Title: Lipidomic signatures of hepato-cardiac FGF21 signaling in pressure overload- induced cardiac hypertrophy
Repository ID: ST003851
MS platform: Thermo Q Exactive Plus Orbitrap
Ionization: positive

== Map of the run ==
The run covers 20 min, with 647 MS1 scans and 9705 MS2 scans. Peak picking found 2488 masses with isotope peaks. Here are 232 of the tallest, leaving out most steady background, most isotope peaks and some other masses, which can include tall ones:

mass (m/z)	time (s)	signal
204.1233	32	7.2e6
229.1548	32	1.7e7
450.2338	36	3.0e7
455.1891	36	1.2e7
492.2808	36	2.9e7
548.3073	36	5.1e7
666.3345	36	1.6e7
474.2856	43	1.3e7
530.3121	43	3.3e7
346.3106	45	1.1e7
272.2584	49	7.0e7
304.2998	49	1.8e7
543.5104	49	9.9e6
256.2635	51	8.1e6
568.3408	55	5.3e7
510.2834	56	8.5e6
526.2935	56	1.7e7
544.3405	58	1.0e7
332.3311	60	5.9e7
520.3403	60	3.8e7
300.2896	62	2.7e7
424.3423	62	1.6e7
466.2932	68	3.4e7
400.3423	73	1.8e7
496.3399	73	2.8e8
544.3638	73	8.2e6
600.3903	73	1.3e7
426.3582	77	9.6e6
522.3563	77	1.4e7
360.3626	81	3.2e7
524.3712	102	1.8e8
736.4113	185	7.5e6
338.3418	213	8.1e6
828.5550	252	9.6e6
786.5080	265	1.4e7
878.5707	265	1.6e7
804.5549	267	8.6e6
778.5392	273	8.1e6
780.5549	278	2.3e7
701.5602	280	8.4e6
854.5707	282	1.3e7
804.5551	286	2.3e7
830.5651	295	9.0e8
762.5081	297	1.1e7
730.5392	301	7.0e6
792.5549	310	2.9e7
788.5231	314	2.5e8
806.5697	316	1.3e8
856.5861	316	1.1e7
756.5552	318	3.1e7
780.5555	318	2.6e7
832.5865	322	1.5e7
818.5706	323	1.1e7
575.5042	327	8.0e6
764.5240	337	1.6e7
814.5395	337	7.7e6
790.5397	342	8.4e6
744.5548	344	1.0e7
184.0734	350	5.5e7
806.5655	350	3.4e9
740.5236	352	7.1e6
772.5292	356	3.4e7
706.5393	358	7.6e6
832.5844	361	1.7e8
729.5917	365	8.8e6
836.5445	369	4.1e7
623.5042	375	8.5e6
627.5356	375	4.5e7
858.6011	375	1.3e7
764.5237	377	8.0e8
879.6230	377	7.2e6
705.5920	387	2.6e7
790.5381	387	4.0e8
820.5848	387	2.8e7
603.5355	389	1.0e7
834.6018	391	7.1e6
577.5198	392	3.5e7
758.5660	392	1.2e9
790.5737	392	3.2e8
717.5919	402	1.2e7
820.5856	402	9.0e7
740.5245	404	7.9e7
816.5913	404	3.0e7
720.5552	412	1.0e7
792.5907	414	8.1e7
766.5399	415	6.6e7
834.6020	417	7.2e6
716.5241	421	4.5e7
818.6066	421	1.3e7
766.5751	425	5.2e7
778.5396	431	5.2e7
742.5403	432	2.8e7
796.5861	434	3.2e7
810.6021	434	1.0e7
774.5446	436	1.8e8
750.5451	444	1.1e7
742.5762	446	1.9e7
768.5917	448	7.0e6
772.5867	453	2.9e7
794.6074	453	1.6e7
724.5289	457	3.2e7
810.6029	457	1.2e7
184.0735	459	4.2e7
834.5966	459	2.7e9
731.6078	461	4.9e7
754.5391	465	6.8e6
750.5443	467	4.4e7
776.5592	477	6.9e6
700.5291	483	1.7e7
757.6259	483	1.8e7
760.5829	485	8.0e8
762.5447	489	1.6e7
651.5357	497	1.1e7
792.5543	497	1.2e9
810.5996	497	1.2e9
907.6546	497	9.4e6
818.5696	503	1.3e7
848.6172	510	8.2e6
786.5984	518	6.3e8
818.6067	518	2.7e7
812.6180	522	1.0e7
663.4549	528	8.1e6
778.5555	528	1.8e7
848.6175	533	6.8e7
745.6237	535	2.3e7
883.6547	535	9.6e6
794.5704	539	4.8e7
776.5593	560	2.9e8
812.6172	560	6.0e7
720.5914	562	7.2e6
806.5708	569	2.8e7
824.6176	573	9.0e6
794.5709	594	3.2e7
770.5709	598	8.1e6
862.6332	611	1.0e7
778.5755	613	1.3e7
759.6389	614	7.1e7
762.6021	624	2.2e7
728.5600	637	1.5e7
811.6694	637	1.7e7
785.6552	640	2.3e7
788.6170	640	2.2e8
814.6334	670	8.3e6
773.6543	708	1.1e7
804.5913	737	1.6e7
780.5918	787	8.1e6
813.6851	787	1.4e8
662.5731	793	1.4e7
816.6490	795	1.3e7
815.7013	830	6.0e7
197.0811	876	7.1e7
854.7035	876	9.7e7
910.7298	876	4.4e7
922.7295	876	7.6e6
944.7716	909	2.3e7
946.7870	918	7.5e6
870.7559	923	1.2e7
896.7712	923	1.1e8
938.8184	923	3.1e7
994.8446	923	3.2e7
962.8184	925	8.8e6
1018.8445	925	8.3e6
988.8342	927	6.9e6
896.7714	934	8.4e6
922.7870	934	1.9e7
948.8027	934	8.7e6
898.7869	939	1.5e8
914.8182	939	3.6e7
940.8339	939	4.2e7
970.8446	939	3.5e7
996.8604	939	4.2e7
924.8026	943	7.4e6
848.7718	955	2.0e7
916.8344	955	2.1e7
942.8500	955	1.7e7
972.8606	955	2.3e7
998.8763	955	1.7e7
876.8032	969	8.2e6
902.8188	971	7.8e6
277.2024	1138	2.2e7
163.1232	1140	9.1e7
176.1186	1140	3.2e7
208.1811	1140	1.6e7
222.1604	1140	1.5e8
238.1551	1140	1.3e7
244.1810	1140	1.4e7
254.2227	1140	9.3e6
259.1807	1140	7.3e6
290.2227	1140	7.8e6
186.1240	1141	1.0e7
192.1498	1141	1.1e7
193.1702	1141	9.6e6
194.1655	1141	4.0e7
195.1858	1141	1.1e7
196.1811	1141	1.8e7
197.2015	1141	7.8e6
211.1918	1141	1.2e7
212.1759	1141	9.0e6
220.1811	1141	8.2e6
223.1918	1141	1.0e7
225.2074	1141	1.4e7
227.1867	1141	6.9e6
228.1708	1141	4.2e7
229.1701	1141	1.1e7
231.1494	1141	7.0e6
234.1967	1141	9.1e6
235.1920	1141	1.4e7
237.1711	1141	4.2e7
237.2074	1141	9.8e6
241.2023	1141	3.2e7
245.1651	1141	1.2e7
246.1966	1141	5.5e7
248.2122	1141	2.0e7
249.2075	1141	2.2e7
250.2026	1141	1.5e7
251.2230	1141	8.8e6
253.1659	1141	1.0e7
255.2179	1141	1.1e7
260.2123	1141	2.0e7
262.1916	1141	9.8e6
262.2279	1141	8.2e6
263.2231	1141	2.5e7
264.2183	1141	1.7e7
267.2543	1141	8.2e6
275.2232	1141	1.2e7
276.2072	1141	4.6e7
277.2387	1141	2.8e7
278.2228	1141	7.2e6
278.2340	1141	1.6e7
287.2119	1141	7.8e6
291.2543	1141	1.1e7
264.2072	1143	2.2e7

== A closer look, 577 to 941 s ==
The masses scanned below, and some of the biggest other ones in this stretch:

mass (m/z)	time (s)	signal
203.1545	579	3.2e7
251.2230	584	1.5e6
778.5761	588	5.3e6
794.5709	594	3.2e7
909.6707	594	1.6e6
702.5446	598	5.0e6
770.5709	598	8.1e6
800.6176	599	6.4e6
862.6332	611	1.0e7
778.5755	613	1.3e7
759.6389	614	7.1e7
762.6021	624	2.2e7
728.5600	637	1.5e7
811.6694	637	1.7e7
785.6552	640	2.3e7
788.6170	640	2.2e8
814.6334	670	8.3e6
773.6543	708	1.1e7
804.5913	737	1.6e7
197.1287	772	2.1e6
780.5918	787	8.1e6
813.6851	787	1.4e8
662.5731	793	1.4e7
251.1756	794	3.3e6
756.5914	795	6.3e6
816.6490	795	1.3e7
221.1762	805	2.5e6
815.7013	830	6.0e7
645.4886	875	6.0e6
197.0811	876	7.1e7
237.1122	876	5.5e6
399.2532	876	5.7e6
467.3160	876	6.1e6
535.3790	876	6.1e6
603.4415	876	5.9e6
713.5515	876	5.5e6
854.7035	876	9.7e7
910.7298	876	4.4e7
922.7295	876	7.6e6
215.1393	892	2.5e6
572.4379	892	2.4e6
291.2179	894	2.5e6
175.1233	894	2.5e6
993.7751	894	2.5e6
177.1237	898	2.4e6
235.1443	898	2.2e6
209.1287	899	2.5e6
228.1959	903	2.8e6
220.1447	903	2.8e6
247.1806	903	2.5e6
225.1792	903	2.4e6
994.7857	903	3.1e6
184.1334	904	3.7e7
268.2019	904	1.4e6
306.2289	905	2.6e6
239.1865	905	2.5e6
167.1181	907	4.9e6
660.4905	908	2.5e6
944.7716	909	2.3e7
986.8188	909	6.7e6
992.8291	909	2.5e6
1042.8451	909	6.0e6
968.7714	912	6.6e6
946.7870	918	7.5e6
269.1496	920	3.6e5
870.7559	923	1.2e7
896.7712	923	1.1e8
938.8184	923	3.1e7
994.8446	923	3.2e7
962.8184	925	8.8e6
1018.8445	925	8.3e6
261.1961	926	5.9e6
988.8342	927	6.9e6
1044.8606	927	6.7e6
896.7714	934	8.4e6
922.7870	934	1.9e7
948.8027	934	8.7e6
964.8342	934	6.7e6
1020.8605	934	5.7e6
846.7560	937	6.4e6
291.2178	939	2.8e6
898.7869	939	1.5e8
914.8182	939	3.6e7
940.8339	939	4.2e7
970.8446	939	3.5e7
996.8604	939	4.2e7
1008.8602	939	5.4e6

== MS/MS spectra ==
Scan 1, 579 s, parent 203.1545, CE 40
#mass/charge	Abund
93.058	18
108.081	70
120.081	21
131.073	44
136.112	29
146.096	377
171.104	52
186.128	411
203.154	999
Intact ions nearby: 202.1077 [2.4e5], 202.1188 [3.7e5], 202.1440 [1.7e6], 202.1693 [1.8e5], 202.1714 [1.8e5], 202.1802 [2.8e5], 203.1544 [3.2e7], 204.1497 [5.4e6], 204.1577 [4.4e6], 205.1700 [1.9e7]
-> The ion is C13H19N2+.
Fragment ions:
108.081 C7H10N+
131.073 C9H9N+•
136.112 C9H14N+
146.096 C10H12N+
203.154 precursor

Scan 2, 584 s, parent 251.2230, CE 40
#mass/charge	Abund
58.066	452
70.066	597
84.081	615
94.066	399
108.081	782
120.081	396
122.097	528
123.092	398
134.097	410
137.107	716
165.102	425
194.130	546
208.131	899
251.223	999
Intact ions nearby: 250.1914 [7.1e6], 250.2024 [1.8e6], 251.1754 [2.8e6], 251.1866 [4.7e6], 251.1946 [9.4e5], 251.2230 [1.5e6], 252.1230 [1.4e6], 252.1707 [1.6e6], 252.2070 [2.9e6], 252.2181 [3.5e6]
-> Tentative composition C14H27N4+. Another ion of the same compound would help confirm this. The spectrum may be mixed.
Fragment ions:
58.066 C3H8N+
70.066 C4H8N+
84.081 C5H10N+
94.066 C6H8N+
108.081 C7H10N+
123.092 C7H11N2+
137.107 C8H13N2+
251.223 precursor

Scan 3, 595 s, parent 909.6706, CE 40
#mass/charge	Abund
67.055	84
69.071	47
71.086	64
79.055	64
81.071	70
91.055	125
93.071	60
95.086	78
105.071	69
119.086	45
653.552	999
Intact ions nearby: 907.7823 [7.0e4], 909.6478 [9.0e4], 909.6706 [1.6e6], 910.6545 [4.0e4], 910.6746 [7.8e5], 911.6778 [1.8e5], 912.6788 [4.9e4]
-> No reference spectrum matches. No confident formula. Small ions: 105.071 C8H9+, 95.086 C7H11+, 93.071 C7H9+, 91.055 C7H7+, 81.071 C6H9+, 79.055 C6H7+, 71.086 C5H11+, 67.055 C5H7+.

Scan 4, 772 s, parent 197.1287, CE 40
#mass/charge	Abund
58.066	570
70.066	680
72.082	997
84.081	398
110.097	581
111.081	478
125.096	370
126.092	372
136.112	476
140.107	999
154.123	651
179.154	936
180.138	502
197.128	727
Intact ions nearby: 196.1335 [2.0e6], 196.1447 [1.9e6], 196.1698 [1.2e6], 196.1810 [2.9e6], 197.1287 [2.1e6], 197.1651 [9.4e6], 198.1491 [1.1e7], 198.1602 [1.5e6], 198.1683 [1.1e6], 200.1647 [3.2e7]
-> C10H17N2O2+; most likely C10H16N2O2 as [M+H]+. No structure assigned. The spectrum may be mixed.
Fragment ions:
58.066 C3H8N+
70.066 C4H8N+
72.082 C4H10N+
84.081 C5H10N+
110.097 C7H12N+
111.081 C7H11O+
125.096 C8H13O+
126.092 C7H12NO+
136.112 C9H14N+
140.107 C8H14NO+
154.123 C9H16NO+
197.128 precursor

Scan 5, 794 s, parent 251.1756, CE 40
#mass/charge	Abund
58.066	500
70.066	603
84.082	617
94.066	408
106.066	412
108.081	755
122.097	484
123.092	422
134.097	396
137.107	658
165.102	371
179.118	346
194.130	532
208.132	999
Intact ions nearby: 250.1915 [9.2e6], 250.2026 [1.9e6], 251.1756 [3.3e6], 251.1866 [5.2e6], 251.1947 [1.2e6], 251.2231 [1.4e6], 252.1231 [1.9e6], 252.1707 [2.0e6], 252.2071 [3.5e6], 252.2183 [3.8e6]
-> Tentative composition C14H23N2O2+. This spectrum alone may not be enough to confirm it. The spectrum may be mixed.
Fragment ions:
58.066 C3H8N+
70.066 C4H8N+
84.082 C5H10N+
94.066 C6H8N+
106.066 C7H8N+
108.081 C7H10N+
123.092 C7H11N2+
137.107 C8H13N2+

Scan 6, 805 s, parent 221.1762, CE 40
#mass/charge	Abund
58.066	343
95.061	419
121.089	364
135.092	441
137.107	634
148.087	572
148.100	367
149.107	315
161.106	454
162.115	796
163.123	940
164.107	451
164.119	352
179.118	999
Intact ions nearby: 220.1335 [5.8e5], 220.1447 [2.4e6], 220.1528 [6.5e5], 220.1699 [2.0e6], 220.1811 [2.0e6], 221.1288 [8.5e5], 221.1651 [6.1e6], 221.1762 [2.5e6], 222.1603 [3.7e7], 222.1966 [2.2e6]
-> The ion is C12H21N4+. Another ion of the same compound would help confirm this. The spectrum may be mixed.
Fragment ions:
58.066 C3H8N+
95.061 C5H7N2+
121.089 C8H11N+•
137.107 C8H13N2+
148.087 C8H10N3+
148.100 C9H12N2+•
149.107 C9H13N2+
162.115 C10H14N2+•
163.123 C10H15N2+
164.107 C8H12N4+•
164.119 C9H14N3+

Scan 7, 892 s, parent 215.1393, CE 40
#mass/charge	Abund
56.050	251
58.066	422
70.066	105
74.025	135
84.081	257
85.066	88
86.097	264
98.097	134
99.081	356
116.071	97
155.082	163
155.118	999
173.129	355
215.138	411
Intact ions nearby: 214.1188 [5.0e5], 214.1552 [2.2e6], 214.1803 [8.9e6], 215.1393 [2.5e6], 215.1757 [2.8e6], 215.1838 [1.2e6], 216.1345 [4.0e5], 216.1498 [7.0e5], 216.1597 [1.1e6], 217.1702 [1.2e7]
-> C10H19N2O3+; most likely C10H18N2O3 as [M+H]+. No structure assigned. The spectrum may be mixed.
Fragment ions:
56.050 C3H6N+
58.066 C3H8N+
70.066 C4H8N+
74.025 C2H4NO2+
84.081 C5H10N+
85.066 C5H9O+
86.097 C5H12N+
98.097 C6H12N+
99.081 C6H11O+
116.071 C5H10NO2+
155.082 C7H11N2O2+
173.129 C8H17N2O2+
215.138 precursor

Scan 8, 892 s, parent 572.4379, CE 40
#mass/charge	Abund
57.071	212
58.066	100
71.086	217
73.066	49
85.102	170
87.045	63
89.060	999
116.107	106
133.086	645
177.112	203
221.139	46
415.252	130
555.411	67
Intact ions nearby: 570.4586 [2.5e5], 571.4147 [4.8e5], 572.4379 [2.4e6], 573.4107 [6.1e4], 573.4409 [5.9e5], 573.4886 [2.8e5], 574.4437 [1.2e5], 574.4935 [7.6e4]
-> [M+NH4]+ of C28H58O10; a weak lead is CCCCCCCCCCOCCOCCOCCOCCOCCOCCOCCOCCOCCO or something close to it.
Fragment ions:
57.071 C4H9+
71.086 C5H11+
73.066 C4H9O+
85.102 C6H13+
87.045 C4H7O2+
89.060 C4H9O2+
133.086 C6H13O3+
221.139 C10H21O5+

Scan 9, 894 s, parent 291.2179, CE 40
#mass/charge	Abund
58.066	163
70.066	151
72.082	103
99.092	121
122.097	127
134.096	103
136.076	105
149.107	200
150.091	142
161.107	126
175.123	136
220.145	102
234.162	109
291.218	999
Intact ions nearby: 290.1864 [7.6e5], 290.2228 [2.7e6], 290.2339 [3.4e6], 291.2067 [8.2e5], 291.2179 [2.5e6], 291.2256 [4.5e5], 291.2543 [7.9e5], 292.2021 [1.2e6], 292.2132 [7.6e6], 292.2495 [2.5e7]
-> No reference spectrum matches. No confident formula. Small ions: 136.076 C8H10NO+, 99.092 C5H11N2+, 72.082 C4H10N+, 70.066 C4H8N+. Commonly read as 136.076 (tyrosine immonium), 70.066 (proline immonium), though other structures fit. The spectrum may be mixed.

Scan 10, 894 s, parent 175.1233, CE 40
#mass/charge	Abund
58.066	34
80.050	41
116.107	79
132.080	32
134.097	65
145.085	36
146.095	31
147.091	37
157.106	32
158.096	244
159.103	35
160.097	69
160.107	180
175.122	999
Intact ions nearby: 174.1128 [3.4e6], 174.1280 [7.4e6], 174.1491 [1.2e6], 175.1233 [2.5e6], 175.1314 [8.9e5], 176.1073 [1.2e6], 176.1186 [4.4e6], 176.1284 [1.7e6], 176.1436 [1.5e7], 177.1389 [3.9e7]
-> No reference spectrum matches. No confident formula. Losses from the precursor: NH3 to 158.096, C2H4 to 147.091. Small ions: 159.103 C8H15O3+, 80.050 C5H6N+.

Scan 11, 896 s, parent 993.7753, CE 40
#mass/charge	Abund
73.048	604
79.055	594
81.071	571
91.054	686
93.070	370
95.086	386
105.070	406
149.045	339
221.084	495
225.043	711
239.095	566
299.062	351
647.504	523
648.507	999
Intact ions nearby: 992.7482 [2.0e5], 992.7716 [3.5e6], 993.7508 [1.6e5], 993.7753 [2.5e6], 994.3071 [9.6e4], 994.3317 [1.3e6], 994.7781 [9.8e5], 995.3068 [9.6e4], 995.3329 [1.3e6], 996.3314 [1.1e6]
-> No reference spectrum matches. No confident formula. Small ions: 105.070 C8H9+, 95.086 C7H11+, 93.070 C7H9+, 81.071 C6H9+, 79.055 C6H7+.

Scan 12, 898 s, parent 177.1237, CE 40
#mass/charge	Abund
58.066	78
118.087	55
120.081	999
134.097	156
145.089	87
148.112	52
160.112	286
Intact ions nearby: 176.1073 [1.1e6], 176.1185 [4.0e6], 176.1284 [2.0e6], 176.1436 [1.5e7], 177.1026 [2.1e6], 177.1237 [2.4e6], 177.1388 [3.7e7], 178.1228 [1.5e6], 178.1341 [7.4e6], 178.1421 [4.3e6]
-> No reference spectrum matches. No confident formula. Small ions: 118.087 C5H12NO2+. The spectrum may be mixed.

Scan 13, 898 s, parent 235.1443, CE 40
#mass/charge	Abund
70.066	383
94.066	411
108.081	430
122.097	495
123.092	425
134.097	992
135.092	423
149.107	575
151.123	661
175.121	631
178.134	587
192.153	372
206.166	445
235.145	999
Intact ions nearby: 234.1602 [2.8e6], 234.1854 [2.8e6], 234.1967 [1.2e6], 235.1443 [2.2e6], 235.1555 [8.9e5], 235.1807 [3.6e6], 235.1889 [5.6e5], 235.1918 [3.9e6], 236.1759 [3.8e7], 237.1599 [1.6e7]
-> Tentative composition C13H19N2O2+. Another ion of the same compound would help confirm this. The spectrum may be mixed.
Fragment ions:
70.066 C4H8N+
94.066 C6H8N+
108.081 C7H10N+
123.092 C7H11N2+
149.107 C9H13N2+
151.123 C9H15N2+
235.145 precursor

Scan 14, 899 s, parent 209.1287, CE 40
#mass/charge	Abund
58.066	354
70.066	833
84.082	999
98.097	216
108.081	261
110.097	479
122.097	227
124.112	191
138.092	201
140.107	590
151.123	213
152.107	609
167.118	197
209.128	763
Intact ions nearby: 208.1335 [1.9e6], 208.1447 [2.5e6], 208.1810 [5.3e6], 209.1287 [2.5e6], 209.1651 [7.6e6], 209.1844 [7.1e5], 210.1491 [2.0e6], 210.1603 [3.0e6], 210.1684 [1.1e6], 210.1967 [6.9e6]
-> Tentative composition C11H17N2O2+. Another ion of the same compound would help confirm this. The spectrum may be mixed.
Fragment ions:
58.066 C3H8N+
70.066 C4H8N+
84.082 C5H10N+
98.097 C6H12N+
108.081 C7H10N+
110.097 C7H12N+
124.112 C8H14N+
138.092 C8H12NO+
140.107 C8H14NO+
151.123 C9H15N2+
152.107 C9H14NO+
167.118 C9H15N2O+
209.128 precursor

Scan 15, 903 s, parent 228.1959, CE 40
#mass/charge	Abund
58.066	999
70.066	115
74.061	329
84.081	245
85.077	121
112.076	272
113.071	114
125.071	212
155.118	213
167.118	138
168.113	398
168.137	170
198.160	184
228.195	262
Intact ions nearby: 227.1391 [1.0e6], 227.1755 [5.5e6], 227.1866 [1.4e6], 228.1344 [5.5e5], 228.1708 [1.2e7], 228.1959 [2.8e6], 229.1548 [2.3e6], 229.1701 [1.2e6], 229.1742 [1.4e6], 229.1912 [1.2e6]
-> Tentative composition C13H26NO2+. The spectrum may be mixed.
Fragment ions:
58.066 C3H8N+
70.066 C4H8N+
74.061 C3H8NO+
84.081 C5H10N+
112.076 C6H10NO+
228.195 precursor

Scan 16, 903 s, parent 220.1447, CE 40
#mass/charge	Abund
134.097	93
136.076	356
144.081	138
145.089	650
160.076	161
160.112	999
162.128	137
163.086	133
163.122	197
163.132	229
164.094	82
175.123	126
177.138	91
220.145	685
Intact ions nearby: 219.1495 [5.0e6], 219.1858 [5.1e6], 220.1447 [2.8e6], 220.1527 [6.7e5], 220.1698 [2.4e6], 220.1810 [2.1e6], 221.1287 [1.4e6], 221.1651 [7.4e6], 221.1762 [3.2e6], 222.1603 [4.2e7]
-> Tentative composition C12H18N3O+. The spectrum may be mixed.
Fragment ions:
136.076 C8H10NO+
144.081 C10H10N+
145.089 C10H11N+•
160.076 C10H10NO+
160.112 C11H14N+
220.145 precursor

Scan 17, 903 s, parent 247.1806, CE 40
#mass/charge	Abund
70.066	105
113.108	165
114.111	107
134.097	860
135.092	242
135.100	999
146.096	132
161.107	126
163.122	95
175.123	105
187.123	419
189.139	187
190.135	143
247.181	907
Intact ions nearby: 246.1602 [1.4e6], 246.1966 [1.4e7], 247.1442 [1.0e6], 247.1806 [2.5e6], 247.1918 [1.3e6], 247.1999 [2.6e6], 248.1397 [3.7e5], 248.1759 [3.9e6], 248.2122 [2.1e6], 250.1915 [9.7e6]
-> Tentative composition C15H23N2O+. Another ion of the same compound would help confirm this. The spectrum may be mixed.
Fragment ions:
70.066 C4H8N+
113.108 C6H13N2+
146.096 C10H12N+
161.107 C10H13N2+
175.123 C11H15N2+
187.123 C12H15N2+
189.139 C12H17N2+
247.181 precursor

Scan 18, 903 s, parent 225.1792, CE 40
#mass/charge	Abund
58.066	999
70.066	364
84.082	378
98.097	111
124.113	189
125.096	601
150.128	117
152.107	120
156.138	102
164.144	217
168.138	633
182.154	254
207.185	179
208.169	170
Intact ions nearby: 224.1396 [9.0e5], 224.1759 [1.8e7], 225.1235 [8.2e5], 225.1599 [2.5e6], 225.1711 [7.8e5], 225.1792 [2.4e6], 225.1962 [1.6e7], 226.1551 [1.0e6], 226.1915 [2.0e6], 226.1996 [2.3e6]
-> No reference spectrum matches. No confident formula. The spectrum may be mixed.

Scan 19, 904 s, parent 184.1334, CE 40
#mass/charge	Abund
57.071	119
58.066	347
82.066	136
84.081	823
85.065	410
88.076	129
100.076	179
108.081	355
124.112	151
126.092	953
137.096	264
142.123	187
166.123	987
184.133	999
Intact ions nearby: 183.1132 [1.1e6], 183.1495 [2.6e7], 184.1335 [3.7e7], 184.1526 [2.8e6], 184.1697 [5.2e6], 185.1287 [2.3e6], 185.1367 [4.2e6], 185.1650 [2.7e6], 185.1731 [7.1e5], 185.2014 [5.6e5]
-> C10H18NO2+; most likely C10H17NO2 as [M+H]+. No structure assigned.
Fragment ions:
57.071 C4H9+
58.066 C3H8N+
82.066 C5H8N+
84.081 C5H10N+
85.065 C5H9O+
88.076 C4H10NO+
100.076 C5H10NO+
108.081 C7H10N+
124.112 C8H14N+
126.092 C7H12NO+
137.096 C9H13O+
142.123 C8H16NO+
166.123 C10H16NO+
184.133 precursor

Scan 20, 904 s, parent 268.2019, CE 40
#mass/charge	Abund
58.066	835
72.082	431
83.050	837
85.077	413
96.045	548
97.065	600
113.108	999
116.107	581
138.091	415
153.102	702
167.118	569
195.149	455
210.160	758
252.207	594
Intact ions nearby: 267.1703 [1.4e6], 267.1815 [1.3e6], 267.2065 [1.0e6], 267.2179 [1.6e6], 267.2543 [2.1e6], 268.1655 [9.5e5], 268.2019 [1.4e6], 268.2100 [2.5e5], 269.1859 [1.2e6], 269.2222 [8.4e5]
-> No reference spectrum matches. No confident formula. Small ions: 116.107 C6H14NO+, 113.108 C6H13N2+, 97.065 C6H9O+, 96.045 C5H6NO+, 85.077 C4H9N2+, 83.050 C5H7O+, 72.082 C4H10N+. The spectrum may be mixed.

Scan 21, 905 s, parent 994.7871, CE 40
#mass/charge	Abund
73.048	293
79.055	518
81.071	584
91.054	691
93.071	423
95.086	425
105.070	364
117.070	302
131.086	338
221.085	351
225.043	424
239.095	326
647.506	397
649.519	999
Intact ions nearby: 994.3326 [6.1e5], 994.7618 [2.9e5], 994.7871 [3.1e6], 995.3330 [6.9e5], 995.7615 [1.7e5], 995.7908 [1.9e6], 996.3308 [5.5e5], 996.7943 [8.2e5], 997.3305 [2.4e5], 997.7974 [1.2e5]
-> The ion is C65H104NO6+.
Fragment ions:
79.055 C6H7+
81.071 C6H9+
91.054 C7H7+
93.071 C7H9+
95.086 C7H11+
105.070 C8H9+
117.070 C9H9+
131.086 C10H11+
221.085 C15H11NO+•
225.043 C13H7NO3+•
239.095 C15H13NO2+•
647.506 C43H67O4+

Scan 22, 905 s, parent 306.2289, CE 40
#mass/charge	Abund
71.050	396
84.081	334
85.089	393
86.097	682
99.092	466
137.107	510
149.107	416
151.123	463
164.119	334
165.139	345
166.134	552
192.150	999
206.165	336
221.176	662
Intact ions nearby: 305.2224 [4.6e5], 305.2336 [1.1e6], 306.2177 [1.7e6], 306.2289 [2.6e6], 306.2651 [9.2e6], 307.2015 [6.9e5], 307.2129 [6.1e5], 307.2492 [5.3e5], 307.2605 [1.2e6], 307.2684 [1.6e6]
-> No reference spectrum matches. No confident formula. Small ions: 165.139 C10H17N2+, 164.119 C9H14N3+, 99.092 C5H11N2+, 86.097 C5H12N+, 84.081 C5H10N+, 71.050 C4H7O+. Commonly read as 86.097 (leucine or isoleucine immonium), 84.081 (lysine or pipecolate immonium), though other structures fit. The spectrum may be mixed.

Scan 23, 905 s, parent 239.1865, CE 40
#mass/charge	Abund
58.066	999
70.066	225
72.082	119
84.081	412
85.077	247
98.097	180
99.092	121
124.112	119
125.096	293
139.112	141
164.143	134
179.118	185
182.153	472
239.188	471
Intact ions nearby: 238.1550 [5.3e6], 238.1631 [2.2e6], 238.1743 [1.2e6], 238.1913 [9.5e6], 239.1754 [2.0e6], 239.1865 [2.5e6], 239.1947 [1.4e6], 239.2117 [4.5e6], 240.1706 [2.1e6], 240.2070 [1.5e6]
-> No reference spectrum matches. No confident formula. Small ions: 124.112 C8H14N+, 99.092 C5H11N2+, 98.097 C6H12N+, 85.077 C4H9N2+, 84.081 C5H10N+, 72.082 C4H10N+, 70.066 C4H8N+. Commonly read as 84.081 (lysine or pipecolate immonium), 70.066 (proline immonium), though other structures fit. The spectrum may be mixed.

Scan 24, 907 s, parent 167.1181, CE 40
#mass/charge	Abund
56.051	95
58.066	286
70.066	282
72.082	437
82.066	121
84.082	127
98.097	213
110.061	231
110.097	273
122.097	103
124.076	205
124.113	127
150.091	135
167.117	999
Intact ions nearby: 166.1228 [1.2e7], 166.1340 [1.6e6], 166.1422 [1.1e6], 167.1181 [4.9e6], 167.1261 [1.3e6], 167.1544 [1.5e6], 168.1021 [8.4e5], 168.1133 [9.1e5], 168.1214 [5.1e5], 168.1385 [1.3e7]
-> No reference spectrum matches. No confident formula. Losses from the precursor: NH3 to 150.091, HNCO to 124.113. Small ions: 124.113 C8H14N+, 124.076 C7H10NO+, 110.097 C7H12N+, 110.061 C6H8NO+, 98.097 C6H12N+, 84.082 C5H10N+, 82.066 C5H8N+, 72.082 C4H10N+, 70.066 C4H8N+. Commonly read as 84.082 (lysine or pipecolate immonium), 70.066 (proline immonium), though other structures fit.

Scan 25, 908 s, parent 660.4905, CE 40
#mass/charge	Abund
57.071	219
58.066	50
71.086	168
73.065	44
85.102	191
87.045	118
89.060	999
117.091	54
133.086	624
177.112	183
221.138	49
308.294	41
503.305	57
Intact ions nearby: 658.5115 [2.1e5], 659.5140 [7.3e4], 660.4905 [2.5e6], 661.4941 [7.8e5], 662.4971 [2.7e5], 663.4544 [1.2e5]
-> [M+NH4]+ of C32H66O12; a weak lead is CCCCCCCCCCOCCOCCOCCOCCOCCOCCOCCOCCOCCOCCOCCO or something close to it. Likely class: Organooxygen compounds.
Fragment ions:
57.071 C4H9+
71.086 C5H11+
73.065 C4H9O+
85.102 C6H13+
87.045 C4H7O2+
89.060 C4H9O2+
117.091 C6H13O2+
133.086 C6H13O3+
177.112 C8H17O4+

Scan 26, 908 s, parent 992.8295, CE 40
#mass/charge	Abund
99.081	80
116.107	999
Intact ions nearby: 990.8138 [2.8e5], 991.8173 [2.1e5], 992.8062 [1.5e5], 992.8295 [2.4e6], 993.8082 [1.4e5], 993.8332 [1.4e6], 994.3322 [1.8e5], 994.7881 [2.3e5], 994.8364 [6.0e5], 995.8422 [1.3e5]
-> Tentative composition C63H110NO7+. Another ion of the same compound would help confirm this.
Fragment ions:
99.081 C6H11O+
116.107 C6H14NO+

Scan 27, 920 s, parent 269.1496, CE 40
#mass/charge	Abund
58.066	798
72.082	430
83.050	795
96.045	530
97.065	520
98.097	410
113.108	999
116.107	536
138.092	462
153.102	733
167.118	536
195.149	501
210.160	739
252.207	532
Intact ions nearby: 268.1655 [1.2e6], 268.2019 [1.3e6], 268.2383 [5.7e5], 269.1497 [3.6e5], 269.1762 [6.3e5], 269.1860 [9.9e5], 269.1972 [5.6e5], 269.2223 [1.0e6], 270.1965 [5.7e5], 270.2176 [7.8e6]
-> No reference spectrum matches. No confident formula. Losses from the precursor: C2H2O3 to 195.149. Small ions: 116.107 C6H14NO+, 113.108 C6H13N2+, 98.097 C6H12N+, 97.065 C6H9O+, 96.045 C5H6NO+, 83.050 C5H7O+, 72.082 C4H10N+. The spectrum may be mixed.

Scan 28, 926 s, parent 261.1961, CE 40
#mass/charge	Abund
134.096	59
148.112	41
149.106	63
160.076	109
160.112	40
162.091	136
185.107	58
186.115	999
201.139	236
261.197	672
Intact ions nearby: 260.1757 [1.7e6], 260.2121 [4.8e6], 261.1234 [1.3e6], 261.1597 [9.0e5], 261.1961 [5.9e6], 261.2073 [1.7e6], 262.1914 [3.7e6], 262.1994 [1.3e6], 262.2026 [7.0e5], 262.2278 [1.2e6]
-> Tentative composition C16H25N2O+. Another ion of the same compound would help confirm this.
Fragment ions:
148.112 C10H14N+
160.076 C10H10NO+
162.091 C10H12NO+
186.115 C12H14N2+•
261.197 precursor

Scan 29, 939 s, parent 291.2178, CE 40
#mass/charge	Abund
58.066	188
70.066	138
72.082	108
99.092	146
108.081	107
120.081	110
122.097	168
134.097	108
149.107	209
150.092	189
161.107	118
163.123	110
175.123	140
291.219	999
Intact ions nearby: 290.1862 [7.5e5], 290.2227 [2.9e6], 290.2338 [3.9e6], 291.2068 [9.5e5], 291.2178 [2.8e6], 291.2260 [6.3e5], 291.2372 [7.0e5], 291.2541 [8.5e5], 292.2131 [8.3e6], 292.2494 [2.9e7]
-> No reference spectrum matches. No confident formula. Small ions: 108.081 C7H10N+, 99.092 C5H11N2+, 72.082 C4H10N+, 70.066 C4H8N+. Commonly read as 70.066 (proline immonium), though other structures fit. The spectrum may be mixed.

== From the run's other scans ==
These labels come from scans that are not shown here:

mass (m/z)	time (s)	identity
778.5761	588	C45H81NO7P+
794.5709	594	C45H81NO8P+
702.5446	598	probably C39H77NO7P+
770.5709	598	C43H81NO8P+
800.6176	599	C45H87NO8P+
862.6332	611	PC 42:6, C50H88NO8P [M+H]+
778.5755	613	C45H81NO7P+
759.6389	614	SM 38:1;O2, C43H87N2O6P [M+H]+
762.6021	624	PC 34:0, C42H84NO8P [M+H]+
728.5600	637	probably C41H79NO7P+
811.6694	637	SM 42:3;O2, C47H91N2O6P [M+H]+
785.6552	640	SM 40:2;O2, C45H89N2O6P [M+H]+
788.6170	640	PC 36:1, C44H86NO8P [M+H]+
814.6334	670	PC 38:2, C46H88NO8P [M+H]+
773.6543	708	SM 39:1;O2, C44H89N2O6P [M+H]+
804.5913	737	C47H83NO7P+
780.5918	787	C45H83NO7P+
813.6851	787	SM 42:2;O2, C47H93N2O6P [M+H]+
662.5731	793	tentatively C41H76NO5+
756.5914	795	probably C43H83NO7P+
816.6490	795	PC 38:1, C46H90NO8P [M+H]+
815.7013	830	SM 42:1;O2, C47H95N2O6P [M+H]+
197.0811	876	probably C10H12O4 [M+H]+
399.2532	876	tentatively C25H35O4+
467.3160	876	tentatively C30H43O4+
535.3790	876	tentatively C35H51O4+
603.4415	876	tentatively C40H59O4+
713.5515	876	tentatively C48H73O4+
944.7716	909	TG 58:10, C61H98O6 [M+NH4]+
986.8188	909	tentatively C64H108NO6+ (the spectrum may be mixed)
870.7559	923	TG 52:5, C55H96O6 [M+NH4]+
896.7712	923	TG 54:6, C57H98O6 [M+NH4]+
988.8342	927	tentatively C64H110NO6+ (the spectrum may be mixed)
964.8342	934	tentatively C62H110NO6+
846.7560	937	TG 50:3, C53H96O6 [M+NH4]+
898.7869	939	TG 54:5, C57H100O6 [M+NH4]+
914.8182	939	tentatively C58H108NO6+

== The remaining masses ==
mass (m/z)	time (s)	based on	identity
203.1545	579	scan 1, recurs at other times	C13H19N2+ (perhaps background, or a peak's tail)
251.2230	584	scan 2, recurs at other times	tentatively C14H27N4+ (the spectrum may be mixed) (perhaps background, or a peak's tail)
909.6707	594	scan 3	unassigned
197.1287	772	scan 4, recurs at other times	probably C10H16N2O2 [M+H]+ (the spectrum may be mixed) (perhaps background, or a peak's tail)
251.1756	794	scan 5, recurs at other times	tentatively C14H23N2O2+ (the spectrum may be mixed) (perhaps background, or a peak's tail)
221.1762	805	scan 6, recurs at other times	probably C12H21N4+ (the spectrum may be mixed) (perhaps background, or a peak's tail)
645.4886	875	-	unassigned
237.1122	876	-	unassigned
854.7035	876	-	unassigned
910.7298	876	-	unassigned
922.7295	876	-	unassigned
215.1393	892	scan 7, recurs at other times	probably C10H18N2O3 [M+H]+ (the spectrum may be mixed) (perhaps background, or a peak's tail)
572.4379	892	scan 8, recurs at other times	tentatively CCCCCCCCCCOCCOCCOCCOCCOCCOCCOCCOCCOCCO or an isomer, C28H58O10 [M+NH4]+, usually a lab contaminant (perhaps background, or a peak's tail)
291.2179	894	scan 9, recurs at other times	unassigned (perhaps background, or a peak's tail)
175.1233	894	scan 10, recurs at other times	unassigned (perhaps background, or a peak's tail)
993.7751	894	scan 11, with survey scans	probably an isotope peak of 992.7715
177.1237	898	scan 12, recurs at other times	unassigned (perhaps background, or a peak's tail)
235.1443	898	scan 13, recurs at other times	tentatively C13H19N2O2+ (the spectrum may be mixed) (perhaps background, or a peak's tail)
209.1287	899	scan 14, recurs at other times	tentatively C11H17N2O2+ (the spectrum may be mixed) (perhaps background, or a peak's tail)
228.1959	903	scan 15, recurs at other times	tentatively C13H26NO2+ (the spectrum may be mixed) (perhaps background, or a peak's tail)
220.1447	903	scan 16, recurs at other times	tentatively C12H18N3O+ (the spectrum may be mixed) (perhaps background, or a peak's tail)
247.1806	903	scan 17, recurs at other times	tentatively C15H23N2O+ (the spectrum may be mixed) (perhaps background, or a peak's tail)
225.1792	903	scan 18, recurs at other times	unassigned (perhaps background, or a peak's tail)
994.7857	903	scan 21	C65H104NO6+
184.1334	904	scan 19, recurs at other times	probably C10H17NO2 [M+H]+ (perhaps background, or a peak's tail)
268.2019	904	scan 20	unassigned
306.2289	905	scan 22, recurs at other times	unassigned (perhaps background, or a peak's tail)
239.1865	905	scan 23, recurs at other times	unassigned (perhaps background, or a peak's tail)
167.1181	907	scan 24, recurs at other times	unassigned (perhaps background, or a peak's tail)
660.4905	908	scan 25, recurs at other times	tentatively CCCCCCCCCCOCCOCCOCCOCCOCCOCCOCCOCCOCCOCCOCCO or an isomer, C32H66O12 [M+NH4]+, usually a lab contaminant (perhaps background, or a peak's tail)
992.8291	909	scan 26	tentatively C63H110NO7+
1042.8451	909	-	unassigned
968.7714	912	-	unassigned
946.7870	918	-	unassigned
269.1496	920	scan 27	unassigned
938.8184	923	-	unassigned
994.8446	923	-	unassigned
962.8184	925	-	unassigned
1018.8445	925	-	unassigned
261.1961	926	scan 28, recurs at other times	tentatively C16H25N2O+ (perhaps background, or a peak's tail)
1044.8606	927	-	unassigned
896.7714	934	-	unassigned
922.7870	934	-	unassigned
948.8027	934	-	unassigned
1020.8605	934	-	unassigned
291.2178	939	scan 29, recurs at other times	unassigned (perhaps background, or a peak's tail)
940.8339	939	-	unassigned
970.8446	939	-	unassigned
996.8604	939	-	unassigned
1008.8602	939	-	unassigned